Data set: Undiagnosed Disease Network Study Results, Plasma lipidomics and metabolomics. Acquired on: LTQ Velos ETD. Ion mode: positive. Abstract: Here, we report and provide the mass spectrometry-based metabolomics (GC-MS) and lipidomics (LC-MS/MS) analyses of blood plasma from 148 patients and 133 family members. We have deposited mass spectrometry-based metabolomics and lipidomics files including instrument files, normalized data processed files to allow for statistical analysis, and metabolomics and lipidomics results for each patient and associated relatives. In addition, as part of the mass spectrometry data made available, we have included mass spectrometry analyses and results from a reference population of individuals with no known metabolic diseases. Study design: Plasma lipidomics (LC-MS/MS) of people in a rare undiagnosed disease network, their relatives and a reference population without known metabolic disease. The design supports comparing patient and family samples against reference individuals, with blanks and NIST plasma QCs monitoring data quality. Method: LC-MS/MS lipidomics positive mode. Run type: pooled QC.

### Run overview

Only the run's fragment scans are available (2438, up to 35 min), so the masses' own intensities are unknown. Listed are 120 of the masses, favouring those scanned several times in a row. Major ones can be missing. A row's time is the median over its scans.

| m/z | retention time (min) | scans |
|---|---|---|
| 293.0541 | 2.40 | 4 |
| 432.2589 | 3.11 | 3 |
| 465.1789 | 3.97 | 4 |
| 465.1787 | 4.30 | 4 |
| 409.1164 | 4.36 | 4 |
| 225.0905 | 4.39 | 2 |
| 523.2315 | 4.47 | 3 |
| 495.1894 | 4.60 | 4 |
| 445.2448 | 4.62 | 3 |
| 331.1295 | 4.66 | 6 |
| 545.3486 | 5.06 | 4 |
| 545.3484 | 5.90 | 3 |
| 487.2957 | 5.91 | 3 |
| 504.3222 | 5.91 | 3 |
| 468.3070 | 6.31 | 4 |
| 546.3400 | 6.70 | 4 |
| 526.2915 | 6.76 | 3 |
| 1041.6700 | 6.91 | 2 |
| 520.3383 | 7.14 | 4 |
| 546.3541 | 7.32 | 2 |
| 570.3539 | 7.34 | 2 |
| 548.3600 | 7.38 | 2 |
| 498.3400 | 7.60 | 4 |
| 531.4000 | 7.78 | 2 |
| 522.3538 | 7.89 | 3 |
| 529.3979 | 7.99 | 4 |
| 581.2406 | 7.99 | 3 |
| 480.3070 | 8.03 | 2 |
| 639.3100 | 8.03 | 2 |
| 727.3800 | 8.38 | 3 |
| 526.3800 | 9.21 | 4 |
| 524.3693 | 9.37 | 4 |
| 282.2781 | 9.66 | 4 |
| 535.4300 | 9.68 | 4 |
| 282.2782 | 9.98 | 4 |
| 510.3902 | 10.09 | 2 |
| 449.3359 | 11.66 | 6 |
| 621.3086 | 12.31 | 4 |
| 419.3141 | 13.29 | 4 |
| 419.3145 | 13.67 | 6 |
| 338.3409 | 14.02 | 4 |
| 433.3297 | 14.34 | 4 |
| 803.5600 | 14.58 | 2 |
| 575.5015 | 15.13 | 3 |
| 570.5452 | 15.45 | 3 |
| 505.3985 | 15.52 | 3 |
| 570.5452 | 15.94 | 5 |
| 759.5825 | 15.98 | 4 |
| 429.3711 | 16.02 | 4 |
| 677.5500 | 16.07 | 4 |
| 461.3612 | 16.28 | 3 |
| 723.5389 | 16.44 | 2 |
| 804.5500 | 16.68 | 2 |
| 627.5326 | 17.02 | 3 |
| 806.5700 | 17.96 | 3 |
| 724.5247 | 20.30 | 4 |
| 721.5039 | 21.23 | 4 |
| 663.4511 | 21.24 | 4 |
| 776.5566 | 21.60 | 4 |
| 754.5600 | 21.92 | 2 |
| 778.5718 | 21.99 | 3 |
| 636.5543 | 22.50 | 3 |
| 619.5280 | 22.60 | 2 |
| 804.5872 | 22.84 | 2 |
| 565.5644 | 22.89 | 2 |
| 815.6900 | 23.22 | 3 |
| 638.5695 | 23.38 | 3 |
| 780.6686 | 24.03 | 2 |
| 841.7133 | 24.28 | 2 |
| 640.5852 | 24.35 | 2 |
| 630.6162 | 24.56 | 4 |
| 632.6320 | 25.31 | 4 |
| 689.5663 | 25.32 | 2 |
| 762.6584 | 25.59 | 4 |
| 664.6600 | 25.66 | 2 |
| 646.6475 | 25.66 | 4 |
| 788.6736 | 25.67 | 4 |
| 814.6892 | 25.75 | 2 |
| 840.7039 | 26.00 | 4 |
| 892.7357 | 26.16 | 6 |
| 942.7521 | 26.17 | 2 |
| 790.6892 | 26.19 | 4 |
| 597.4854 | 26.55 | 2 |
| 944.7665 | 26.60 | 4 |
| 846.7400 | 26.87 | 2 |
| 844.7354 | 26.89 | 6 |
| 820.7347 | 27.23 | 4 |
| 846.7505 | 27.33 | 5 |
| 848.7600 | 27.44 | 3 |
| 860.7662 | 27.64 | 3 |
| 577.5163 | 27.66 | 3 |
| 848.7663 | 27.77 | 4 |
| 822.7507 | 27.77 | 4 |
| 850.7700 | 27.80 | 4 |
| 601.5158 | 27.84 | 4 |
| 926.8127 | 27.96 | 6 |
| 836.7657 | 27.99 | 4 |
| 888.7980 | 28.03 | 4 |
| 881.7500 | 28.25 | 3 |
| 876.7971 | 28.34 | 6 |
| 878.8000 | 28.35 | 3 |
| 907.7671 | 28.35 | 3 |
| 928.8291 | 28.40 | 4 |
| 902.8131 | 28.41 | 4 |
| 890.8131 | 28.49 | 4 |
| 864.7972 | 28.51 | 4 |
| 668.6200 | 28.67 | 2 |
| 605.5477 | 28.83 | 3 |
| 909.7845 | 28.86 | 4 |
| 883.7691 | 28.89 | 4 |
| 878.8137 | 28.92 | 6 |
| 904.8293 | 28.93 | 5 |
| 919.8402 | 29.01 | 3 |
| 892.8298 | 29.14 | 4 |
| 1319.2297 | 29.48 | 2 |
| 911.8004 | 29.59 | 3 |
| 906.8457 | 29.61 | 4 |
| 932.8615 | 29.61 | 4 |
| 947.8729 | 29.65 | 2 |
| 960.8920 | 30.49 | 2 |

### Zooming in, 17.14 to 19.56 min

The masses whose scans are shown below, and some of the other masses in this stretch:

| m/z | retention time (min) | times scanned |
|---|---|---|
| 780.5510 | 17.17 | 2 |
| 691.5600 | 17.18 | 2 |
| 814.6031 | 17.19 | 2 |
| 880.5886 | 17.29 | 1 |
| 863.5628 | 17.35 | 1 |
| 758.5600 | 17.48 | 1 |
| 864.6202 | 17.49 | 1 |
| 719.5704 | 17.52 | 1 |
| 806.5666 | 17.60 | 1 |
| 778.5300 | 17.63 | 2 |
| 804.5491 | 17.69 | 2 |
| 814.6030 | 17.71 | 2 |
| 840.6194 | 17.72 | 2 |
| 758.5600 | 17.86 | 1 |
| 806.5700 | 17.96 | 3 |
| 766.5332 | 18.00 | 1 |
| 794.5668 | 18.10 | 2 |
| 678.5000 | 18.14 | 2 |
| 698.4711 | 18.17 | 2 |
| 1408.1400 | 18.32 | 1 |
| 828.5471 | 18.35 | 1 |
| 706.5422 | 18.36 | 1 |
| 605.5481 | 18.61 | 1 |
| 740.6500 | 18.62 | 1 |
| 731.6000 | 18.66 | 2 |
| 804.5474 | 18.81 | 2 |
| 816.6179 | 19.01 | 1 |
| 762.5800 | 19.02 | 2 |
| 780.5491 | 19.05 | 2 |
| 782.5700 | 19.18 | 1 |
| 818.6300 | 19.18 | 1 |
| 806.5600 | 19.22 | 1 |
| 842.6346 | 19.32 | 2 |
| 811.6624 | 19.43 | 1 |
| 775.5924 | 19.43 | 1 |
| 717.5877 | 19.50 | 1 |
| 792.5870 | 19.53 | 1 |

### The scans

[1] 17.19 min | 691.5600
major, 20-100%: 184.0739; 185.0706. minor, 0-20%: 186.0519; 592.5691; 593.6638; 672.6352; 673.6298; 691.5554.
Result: Reads as inorganic or metal-containing ion. This scan alone may not settle the call.

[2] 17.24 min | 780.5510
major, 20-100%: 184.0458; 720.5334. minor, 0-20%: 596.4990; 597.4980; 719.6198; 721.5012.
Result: Ion formula probably C44H79NO8P+.

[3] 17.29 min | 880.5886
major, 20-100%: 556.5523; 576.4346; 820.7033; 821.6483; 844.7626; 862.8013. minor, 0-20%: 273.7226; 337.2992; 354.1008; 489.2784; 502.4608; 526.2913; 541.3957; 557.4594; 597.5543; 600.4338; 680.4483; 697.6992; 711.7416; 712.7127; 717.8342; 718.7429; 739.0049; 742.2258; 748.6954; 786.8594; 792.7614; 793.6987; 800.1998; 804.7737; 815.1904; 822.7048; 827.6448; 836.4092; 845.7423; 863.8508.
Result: Ion formula probably C45H87NO13P+. This scan alone may not settle the call.

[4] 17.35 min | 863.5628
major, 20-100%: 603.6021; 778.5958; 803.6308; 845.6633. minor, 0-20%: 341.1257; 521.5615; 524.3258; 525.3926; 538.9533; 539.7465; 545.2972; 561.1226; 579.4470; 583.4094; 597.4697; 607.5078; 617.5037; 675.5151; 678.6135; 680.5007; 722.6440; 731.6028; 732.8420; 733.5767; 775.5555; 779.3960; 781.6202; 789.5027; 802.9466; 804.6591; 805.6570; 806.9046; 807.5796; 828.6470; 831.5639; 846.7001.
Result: Ion formula probably C45H84O13P+. This scan alone may not settle the call. Much of the strong signal is not assigned to this ion.

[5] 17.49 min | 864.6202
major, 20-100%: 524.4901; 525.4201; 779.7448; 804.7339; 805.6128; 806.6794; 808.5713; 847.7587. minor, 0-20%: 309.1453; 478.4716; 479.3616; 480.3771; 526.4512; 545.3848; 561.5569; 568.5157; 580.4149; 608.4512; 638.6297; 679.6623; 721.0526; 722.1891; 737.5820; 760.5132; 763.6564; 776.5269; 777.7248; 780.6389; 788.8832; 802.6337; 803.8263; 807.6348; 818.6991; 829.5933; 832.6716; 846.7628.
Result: Ion formula probably C46H90NO11S+. This scan alone may not settle the call. Much of the strong signal is not assigned to this ion.

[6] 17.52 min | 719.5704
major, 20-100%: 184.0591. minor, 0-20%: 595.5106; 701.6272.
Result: Tentatively the lipid SM 34:1;O3 (C39H79N2O7P, [M+H]+). This scan alone may not settle the call.
Peaks: m/z 184.0591 C8H10NO4+

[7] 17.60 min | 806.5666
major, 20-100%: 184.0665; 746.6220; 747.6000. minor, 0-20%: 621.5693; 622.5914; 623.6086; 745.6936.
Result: Ion formula C46H81NO8P+; adduct and structure open.

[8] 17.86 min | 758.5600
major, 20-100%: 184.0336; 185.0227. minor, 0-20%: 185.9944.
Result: Ranked ion formulas (unconfirmed): C41H81N3O5PS+, score 0.20. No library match.

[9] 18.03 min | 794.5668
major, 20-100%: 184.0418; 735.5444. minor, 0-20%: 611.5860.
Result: Ion formula probably C45H81NO8P+. Much of the strong signal is not assigned to this ion.

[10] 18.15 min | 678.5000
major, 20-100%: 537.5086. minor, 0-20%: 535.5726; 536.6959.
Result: Reads as inorganic or metal-containing ion.

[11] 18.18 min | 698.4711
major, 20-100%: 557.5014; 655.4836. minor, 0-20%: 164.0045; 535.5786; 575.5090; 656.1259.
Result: Ion formula C36H70NNaO8P+; adduct and structure open. This scan alone may not settle the call. Much of the strong signal is not assigned to this ion.

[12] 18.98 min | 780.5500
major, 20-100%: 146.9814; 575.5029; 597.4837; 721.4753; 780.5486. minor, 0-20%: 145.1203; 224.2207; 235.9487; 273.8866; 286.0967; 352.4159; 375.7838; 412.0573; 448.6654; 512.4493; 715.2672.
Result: C42H80NNaO8P+; most likely C42H80NO8P as [M+Na]+. No structure assigned. Class: Glycerophospholipids.
Peaks: m/z 146.9814 C2H5NaO4P+; m/z 575.5029 C37H67O4+; m/z 721.4753 C39H71NaO8P+ (loss of C3H9N); m/z 780.5486 precursor

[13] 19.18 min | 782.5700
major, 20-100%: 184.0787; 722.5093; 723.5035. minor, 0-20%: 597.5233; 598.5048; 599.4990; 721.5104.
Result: Tentatively the lipid PC 36:4 (C44H80NO8P, [M+H]+). This scan alone may not settle the call.
Peaks: m/z 722.5093 C41H73NO7P+ (loss of C3H8O)

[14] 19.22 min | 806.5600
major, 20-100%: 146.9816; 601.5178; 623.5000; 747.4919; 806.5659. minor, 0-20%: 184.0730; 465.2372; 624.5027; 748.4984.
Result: Ion formula probably C44H82NNaO8P+. Class: Glycerophospholipids.
Peaks: m/z 146.9816 C2H5NaO4P+; m/z 601.5178 C39H69O4+; m/z 747.4919 C41H73NaO8P+ (loss of C3H9N); m/z 806.5659 precursor

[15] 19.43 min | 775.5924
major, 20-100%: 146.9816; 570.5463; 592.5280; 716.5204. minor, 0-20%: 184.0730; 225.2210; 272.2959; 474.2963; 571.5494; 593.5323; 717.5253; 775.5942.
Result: Ion formula probably C42H84N2O8P+. Class: Glycerophospholipids. This scan alone may not settle the call.
Peaks: m/z 184.0730 C5H15NO4P+; m/z 474.2963 C24H45NO6P+; m/z 592.5280 C37H70NO4+ (loss of C5H14NO4P); m/z 716.5204 C39H75NO8P+ (loss of C3H9N); m/z 775.5942 precursor

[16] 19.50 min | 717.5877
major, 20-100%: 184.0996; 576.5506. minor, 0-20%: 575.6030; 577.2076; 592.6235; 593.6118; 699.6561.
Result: Ion formula probably C40H82N2O6P+.
Peaks: m/z 184.0996 C12H12N2+•

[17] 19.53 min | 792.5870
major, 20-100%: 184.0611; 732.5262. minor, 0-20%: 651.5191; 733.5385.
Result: Ion formula probably C46H83NO7P+.

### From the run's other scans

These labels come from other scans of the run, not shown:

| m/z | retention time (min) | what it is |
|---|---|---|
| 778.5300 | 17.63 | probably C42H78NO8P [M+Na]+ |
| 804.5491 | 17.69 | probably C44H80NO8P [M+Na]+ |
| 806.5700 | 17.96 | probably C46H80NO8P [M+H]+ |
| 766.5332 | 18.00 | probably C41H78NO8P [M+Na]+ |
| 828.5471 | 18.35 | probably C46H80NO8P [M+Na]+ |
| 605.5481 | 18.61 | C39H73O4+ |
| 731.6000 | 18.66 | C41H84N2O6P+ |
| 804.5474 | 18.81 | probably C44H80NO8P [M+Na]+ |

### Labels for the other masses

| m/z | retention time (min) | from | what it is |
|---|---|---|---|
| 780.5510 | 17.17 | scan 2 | tentatively C44H79NO8P+ |
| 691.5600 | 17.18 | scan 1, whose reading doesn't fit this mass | unknown |
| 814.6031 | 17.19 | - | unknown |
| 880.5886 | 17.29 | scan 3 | tentatively C45H87NO13P+ |
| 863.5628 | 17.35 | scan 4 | tentatively C45H84O13P+ (the spectrum may be mixed) |
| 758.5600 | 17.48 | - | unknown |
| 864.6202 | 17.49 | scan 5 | tentatively C46H90NO11S+ (the spectrum may be mixed) |
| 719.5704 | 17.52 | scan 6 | tentatively SM 34:1;O3, C39H79N2O7P [M+H]+ |
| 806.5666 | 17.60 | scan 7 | probably C46H81NO8P+ |
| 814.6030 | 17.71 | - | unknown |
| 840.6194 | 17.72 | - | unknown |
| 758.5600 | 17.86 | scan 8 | unknown |
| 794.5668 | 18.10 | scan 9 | tentatively C45H81NO8P+ (the spectrum may be mixed) |
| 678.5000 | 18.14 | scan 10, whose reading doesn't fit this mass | unknown |
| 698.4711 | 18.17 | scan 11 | probably C36H70NNaO8P+ (the spectrum may be mixed) |
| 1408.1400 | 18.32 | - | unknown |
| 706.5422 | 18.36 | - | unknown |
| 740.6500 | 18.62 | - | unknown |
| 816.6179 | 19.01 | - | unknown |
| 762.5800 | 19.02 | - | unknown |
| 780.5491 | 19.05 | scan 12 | probably C42H80NO8P [M+Na]+ |
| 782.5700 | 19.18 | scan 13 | tentatively PC 36:4, C44H80NO8P [M+H]+ |
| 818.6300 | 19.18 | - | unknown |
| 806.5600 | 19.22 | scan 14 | tentatively C44H82NNaO8P+ |
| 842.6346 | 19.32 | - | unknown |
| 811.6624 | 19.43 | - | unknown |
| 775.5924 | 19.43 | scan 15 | tentatively C42H84N2O8P+ |
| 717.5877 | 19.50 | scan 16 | tentatively C40H82N2O6P+ |
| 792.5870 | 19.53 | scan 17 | tentatively C46H83NO7P+ |